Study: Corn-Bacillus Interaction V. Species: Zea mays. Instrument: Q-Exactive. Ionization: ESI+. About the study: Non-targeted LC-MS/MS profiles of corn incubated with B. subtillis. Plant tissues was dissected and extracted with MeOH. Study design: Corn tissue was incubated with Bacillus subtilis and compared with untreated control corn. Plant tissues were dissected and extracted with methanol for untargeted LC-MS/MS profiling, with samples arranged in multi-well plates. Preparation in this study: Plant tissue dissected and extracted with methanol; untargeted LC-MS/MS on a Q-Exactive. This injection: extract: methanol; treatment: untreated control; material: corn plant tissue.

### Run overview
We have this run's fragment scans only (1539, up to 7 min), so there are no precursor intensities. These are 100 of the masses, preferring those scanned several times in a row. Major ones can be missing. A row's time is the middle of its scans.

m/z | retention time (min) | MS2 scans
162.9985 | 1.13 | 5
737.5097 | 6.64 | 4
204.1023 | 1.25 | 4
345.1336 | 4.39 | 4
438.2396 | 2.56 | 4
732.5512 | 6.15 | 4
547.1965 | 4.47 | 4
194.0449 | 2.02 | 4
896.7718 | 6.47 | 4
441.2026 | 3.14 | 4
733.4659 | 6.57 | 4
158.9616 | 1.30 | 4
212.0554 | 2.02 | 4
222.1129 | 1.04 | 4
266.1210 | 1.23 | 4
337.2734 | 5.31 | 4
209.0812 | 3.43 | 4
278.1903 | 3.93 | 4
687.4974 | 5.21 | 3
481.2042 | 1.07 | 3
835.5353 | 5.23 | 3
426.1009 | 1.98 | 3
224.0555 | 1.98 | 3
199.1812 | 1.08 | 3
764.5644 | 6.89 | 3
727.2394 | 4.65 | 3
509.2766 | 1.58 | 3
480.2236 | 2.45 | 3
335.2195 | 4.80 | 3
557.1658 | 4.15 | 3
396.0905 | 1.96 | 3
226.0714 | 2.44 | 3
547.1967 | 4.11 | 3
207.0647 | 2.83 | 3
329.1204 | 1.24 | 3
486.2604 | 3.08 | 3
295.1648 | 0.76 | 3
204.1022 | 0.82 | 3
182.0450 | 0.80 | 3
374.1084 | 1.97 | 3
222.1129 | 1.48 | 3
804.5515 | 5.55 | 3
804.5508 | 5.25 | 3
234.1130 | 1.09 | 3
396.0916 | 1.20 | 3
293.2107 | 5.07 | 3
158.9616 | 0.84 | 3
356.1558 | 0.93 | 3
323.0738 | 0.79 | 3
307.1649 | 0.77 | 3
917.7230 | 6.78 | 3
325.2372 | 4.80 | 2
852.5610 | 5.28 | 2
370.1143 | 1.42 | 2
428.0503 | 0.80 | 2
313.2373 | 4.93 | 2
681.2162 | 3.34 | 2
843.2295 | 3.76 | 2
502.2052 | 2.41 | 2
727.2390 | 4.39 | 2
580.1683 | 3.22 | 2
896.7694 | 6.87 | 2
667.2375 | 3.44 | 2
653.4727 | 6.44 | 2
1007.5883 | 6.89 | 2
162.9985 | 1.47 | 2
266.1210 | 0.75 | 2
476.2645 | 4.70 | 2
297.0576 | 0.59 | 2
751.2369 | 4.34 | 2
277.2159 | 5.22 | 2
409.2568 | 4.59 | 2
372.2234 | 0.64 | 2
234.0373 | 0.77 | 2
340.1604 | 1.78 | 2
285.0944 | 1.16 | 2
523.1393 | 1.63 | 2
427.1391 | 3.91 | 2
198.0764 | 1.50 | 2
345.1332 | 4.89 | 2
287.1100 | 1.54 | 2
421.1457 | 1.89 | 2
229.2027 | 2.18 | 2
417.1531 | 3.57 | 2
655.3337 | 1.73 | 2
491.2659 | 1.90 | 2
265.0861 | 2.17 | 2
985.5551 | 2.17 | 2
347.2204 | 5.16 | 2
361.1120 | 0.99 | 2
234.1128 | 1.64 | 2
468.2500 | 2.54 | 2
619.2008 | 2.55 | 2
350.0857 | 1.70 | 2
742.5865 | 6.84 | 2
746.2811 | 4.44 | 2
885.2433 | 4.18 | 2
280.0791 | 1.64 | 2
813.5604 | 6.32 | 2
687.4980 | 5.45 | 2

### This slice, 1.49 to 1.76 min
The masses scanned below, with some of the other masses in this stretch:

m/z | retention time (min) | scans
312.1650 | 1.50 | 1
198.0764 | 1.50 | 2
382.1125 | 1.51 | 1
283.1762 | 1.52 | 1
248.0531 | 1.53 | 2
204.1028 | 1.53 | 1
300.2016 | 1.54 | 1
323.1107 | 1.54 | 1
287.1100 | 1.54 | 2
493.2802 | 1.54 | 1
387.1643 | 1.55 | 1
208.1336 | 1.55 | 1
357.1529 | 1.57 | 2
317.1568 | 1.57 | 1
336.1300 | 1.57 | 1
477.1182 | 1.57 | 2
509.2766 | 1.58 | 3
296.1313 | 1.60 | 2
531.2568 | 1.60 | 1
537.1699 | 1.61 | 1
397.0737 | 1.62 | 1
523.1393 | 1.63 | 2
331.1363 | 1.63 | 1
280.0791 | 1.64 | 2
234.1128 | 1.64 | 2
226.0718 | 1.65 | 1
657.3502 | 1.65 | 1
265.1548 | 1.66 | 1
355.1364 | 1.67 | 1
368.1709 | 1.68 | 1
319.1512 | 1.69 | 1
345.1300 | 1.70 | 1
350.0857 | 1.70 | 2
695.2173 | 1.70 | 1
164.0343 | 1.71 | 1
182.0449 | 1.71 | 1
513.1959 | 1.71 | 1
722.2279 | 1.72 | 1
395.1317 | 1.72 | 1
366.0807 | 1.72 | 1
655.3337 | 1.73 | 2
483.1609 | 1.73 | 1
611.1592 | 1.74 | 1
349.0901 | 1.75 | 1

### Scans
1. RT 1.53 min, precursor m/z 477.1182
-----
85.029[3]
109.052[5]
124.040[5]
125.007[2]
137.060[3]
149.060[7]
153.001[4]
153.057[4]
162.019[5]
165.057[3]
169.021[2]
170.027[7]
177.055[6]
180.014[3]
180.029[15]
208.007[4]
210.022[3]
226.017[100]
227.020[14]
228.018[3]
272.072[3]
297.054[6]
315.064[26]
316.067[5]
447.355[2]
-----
C18H25N2O11S+; most likely C18H24N2O11S as [M+H]+. No structure assigned. (p = 0.73).
Peaks: 124.040 C6H6NO2+; 149.060 C9H9O2+; 170.027 C7H8NO2S+; 177.055 C10H9O3+; 180.029 C8H6NO4+; 208.007 C9H6NO3S+; 226.017 C9H8NO4S+; 297.054 C12H13N2O5S+ (C6H12O6 lost); 315.064 C12H15N2O6S+ (C6H10O5 lost)

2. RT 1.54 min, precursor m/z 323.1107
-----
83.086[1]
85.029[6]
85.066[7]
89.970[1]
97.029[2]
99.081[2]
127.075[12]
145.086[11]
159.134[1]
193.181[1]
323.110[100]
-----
Ion formula probably C14H20NaO7+. This ion alone may not settle the call. (p = 0.67).
Peaks: 83.086 C6H11+; 85.029 C4H5O2+; 85.066 C5H9O+; 97.029 C5H5O2+; 99.081 C6H11O+; 127.075 C7H11O2+ (C7H9NaO5 lost); 145.086 C7H13O3+ (C7H7NaO4 lost); 323.110 C14H20NaO7+ (precursor)

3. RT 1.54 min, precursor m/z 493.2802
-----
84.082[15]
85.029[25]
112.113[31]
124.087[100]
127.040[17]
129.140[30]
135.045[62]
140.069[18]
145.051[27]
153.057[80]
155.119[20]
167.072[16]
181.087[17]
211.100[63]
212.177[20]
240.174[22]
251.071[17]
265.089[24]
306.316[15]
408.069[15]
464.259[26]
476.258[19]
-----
Small ions: 112.113 C7H14N+, 85.029 C4H5O2+, 84.082 C5H10N+.

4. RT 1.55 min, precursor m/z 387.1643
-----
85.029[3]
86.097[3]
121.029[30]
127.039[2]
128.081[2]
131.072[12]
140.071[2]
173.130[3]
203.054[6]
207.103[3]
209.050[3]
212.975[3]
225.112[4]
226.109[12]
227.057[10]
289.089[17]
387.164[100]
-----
Neutral losses: C6H10O5 to 225.112. Small ions: 140.071 C7H10NO2+, 127.039 C6H7O3+, 86.097 C5H12N+, 85.029 C4H5O2+.

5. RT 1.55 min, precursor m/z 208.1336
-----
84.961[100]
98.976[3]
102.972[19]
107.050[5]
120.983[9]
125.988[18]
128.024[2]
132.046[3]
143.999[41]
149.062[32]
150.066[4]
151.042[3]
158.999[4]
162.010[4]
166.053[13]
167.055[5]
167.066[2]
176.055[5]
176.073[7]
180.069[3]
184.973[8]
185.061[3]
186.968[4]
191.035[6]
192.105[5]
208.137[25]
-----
Ion formula probably C12H18NO2+. Much of the strong signal is not assigned to this ion.

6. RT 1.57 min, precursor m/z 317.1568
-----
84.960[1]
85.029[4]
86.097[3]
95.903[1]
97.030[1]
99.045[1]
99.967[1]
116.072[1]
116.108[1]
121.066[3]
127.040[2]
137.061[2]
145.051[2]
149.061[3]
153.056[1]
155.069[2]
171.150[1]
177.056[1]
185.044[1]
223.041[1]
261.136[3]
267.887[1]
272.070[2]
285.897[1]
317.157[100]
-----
Small ions: 116.108 C6H14NO+, 86.097 C5H12N+, 85.029 C4H5O2+.

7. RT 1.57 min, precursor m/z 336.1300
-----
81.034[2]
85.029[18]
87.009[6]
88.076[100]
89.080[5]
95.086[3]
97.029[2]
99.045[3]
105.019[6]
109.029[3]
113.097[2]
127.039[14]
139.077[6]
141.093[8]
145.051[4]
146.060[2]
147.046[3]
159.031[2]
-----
Ion formula probably C13H22NO9+. (p = 0.68).
Peaks: 85.029 C4H5O2+; 87.009 C3H3O3+; 88.076 C4H10NO+; 127.039 C6H7O3+

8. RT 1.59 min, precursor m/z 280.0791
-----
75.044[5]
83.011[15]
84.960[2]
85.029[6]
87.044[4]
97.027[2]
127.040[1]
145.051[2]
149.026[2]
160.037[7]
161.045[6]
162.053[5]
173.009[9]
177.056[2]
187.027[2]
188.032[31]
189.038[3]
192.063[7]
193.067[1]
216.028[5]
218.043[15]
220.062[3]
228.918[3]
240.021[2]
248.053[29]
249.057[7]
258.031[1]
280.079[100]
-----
Ion formula probably C11H15NNaO6+. A better scan would help confirm this. (p = 0.76).
Peaks: 75.044 C3H7O2+; 83.011 C2H4NaO2+ (C9H11NO4 lost); 85.029 C4H5O2+ (C7H10NNaO4 lost); 87.044 C4H7O2+ (C7H8NNaO4 lost); 160.037 C7H7NNaO2+ (C4H8O4 lost); 161.045 C6H9O5+ (C5H6NNaO lost); 162.053 C7H9NNaO2+ (C4H6O4 lost); 173.009 C6H5O6+ (C5H10NNa lost); 188.032 C8H7NNaO3+ (C3H8O3 lost); 192.063 C8H11NNaO3+ (C3H4O3 lost); 218.043 C9H9NNaO4+ (C2H6O2 lost); 220.062 C11H10NO4+; 248.053 C10H11NNaO5+ (CH4O lost); 280.079 C11H15NNaO6+ (precursor)

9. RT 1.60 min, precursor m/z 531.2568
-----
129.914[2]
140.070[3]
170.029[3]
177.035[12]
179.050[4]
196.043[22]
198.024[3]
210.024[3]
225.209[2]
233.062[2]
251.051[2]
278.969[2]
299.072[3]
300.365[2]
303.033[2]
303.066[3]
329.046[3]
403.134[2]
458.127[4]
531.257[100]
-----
Composition C28H36N4NaO5+; not identified further. This ion alone may not settle the call.

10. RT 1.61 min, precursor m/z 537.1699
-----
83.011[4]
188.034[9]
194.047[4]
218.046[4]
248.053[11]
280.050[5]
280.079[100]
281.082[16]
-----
Ion formula probably C22H30N2NaO12+. (p = 0.83).
Peaks: 83.011 C2H4NaO2+; 188.034 C10H6NO3+; 218.046 C11H8NO4+; 248.053 C10H11NNaO5+; 280.050 C5H14NO12+; 280.079 C11H15NNaO6+

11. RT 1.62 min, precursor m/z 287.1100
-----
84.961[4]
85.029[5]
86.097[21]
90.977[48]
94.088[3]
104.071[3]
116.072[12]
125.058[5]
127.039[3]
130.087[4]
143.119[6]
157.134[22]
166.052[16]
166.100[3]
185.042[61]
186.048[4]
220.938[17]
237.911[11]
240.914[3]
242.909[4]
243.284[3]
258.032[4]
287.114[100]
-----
Small ions: 86.097 C5H12N+, 85.029 C4H5O2+.

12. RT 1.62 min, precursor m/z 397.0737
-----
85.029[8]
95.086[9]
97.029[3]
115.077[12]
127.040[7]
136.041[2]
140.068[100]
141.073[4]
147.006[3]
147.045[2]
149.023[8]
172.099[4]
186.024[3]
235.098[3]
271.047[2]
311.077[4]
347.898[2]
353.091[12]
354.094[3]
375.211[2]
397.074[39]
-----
Composition C15H18NaO11+; not identified further. A better scan would help confirm this. Much of the strong signal is not assigned to this ion.

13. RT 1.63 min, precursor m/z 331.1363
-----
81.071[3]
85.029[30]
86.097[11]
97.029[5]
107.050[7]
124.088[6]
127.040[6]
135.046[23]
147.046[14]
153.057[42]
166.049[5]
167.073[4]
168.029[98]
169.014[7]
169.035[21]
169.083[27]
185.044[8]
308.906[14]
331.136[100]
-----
Neutral losses: C6H10O5 to 169.083. Small ions: 107.050 C7H7O+, 86.097 C5H12N+, 85.029 C4H5O2+.

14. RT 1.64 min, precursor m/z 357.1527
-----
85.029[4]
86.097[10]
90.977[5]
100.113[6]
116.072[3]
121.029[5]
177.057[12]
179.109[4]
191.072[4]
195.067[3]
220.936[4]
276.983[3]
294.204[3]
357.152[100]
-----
Small ions: 100.113 C6H14N+, 86.097 C5H12N+, 85.029 C4H5O2+.

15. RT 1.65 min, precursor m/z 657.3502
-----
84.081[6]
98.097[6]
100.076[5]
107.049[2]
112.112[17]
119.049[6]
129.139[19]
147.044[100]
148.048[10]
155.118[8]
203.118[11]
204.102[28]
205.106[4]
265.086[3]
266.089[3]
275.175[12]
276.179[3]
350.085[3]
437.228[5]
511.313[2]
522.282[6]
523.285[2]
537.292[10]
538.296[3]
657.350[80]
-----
Ion formula probably C34H49N4O9+. (p = 0.74).
Peaks: 84.081 C5H10N+; 98.097 C6H12N+; 100.076 C5H10NO+; 112.112 C7H14N+; 119.049 C8H7O+; 129.139 C7H17N2+; 147.044 C9H7O2+; 155.118 C8H15N2O+; 203.118 C12H15N2O+; 204.102 C12H14NO2+; 275.175 C16H23N2O2+; 437.228 C22H33N2O7+; 522.282 C26H40N3O8+ (C8H9NO lost); 537.292 C26H41N4O8+ (C8H8O lost); 657.350 C34H49N4O9+ (precursor)
Possible structures for C34H48N4O9 [M+H]+ (probability): O=C1CC(c2ccc(O)cc2)NCCCNCCCCN(C(=O)C=Cc2ccc(OC3OC(CO)C(O)C(O)C3O)cc2)CCCN1 (in silico) 11%; O=C1CC(c2ccc(OC3OC(CO)C(O)C(O)C3O)cc2)NCCCNCCCCN(C(=O)C=Cc2ccc(O)cc2)CCCN1 (in silico) 3%; not listed 86%

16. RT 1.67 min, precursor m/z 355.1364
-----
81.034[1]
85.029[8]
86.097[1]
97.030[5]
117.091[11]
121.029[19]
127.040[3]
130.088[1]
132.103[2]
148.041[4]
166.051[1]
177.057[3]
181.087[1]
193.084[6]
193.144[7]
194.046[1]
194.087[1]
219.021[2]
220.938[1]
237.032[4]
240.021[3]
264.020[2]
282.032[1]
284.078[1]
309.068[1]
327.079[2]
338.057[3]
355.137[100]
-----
Reads as calcium adduct ion (CaC15H27N2O3S+). (p = 0.52)

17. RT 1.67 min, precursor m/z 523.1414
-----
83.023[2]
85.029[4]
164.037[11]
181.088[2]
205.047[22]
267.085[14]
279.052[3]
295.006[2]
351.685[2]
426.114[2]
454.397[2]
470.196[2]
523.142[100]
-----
Ion formula probably C22H28NaO13+. A better scan would help confirm this. (p = 0.81).
Peaks: 85.029 C4H5O2+; 205.047 C9H10NaO4+; 267.085 C11H16NaO6+; 295.006 C10H8NaO9+; 426.114 C17H23NaO11+•; 523.142 C22H28NaO13+ (precursor)

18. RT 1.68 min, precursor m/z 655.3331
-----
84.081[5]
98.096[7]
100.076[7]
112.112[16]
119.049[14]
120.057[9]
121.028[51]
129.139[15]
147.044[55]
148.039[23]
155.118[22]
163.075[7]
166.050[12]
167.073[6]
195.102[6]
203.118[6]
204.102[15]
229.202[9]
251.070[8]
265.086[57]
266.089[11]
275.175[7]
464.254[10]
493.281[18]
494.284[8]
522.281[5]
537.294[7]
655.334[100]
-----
C34H47N4O9+; most likely C34H46N4O9 as [M+H]+. No structure assigned. A better scan would help confirm this. (p = 0.72).
Peaks: 84.081 C5H10N+; 98.096 C6H12N+; 100.076 C5H10NO+; 112.112 C7H14N+; 119.049 C8H7O+; 120.057 C8H8O+•; 121.028 C7H5O2+; 129.139 C7H17N2+; 147.044 C9H7O2+; 148.039 C8H6NO2+; 155.118 C8H15N2O+; 163.075 C10H11O2+; 166.050 C8H8NO3+; 167.073 C12H9N+•; 195.102 C11H15O3+; 203.118 C12H15N2O+; 204.102 C12H14NO2+; 229.202 C11H25N4O+; 251.070 C16H11O3+; 265.086 C17H13O3+; 275.175 C16H23N2O2+; 464.254 C27H34N3O4+ (C7H13NO5 lost); 493.281 C28H37N4O4+ (C6H10O5 lost); 522.281 C26H40N3O8+ (C8H7NO lost); 655.334 C34H47N4O9+ (precursor)

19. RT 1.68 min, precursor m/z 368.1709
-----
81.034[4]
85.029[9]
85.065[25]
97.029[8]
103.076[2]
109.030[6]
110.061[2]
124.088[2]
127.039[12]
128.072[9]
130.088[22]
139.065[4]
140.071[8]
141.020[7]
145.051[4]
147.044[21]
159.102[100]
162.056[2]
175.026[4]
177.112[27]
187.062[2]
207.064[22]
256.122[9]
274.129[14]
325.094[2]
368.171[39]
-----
Ion formula probably C18H26NO7+. A better scan would help confirm this. (p = 0.69).
Peaks: 81.034 C5H5O+; 85.029 C4H5O2+; 85.065 C5H9O+; 97.029 C5H5O2+; 127.039 C6H7O3+; 140.071 C7H10NO2+; 147.044 C9H7O2+; 159.102 C8H15O3+; 177.112 C8H17O4+ (C10H9NO3 lost); 274.129 C12H20NO6+ (C6H6O lost); 368.171 C18H26NO7+ (precursor)

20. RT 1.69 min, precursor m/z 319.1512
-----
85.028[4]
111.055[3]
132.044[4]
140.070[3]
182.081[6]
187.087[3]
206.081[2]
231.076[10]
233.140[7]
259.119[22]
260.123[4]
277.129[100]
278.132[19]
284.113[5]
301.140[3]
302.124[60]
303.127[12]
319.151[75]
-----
Ion formula probably C14H19N6O3+. (p = 0.77).
Peaks: 85.028 C4H5O2+; 182.081 C9H12NO3+ (C5H7N5 lost); 231.076 C12H11N2O3+ (C2H8N4 lost); 233.140 C12H17N4O+ (C2H2N2O2 lost); 259.119 C13H15N4O2+ (CH4N2O lost); 277.129 C13H17N4O3+ (CH2N2 lost); 284.113 C14H14N5O2+ (H2O + NH3 lost); 302.124 C14H16N5O3+ (NH3 lost); 319.151 C14H19N6O3+ (precursor)

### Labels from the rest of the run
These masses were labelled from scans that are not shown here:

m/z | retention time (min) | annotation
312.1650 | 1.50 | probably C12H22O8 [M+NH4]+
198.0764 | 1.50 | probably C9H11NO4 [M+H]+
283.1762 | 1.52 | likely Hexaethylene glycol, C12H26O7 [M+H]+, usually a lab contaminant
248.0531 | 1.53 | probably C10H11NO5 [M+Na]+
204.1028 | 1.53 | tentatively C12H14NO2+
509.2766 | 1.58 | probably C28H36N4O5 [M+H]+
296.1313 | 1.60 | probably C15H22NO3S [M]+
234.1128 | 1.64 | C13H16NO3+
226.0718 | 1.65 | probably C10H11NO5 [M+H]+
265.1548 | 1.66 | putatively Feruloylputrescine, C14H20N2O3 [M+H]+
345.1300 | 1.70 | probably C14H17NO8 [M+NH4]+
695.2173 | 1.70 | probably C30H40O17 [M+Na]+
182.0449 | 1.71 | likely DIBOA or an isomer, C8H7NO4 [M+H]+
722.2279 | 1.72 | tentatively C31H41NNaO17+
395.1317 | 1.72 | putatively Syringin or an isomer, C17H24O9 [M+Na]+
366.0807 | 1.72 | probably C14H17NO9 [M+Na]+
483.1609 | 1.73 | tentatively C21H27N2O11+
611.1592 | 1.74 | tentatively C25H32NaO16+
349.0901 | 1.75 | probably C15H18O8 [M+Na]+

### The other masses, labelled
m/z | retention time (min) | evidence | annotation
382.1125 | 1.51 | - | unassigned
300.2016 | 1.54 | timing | probably [M+NH4]+ of the molecule that gives 283.1762 (likely Hexaethylene glycol), usually a lab contaminant
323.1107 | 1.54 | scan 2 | tentatively C14H20NaO7+
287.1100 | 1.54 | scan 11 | unassigned
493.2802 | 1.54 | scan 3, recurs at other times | unassigned (perhaps background, or a peak's tail)
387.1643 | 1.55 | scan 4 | unassigned
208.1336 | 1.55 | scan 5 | tentatively C12H18NO2+ (the spectrum may be mixed)
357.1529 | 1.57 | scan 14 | unassigned
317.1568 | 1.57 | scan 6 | unassigned
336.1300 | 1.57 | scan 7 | tentatively C13H22NO9+
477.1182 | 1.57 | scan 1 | probably C18H24N2O11S [M+H]+
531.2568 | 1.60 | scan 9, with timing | probably [M+Na]+ of the molecule that gives 509.2766 (C28H36N4O5)
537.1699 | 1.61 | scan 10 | tentatively C22H30N2NaO12+
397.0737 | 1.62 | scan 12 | probably C15H18NaO11+ (the spectrum may be mixed)
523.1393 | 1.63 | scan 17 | tentatively C22H28NaO13+
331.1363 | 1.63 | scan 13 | unassigned
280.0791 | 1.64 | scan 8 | tentatively C11H15NNaO6+
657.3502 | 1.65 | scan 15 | tentatively C34H49N4O9+
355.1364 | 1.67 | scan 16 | probably a calcium adduct ion
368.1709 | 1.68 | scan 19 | tentatively C18H26NO7+
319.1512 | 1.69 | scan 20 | tentatively C14H19N6O3+
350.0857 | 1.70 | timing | probably [M+Na]+ of the molecule that gives 345.1300 (C14H17NO8)
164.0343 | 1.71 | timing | probably [M+H-H2O]+ of the molecule that gives 182.0449 (likely DIBOA or an isomer)
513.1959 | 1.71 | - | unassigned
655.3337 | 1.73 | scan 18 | probably C34H46N4O9 [M+H]+

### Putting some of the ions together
- At 1.52 min, 2 masses probably come from one molecule, likely Hexaethylene glycol (C12H26O7), usually a lab contaminant: 283.1762 [M+H]+ and 300.2016 [M+NH4]+.
- At 1.58 min, 2 masses probably come from one molecule, C28H36N4O5: 509.2766 [M+H]+ and 531.2568 [M+Na]+.
- At 1.70 min, 2 masses probably come from one molecule, C14H17NO8: 345.1300 [M+NH4]+ and 350.0857 [M+Na]+.
- At 1.71 min, 2 masses probably come from one molecule, likely DIBOA or an isomer (C8H7NO4): 182.0449 [M+H]+ and 164.0343 [M+H-H2O]+.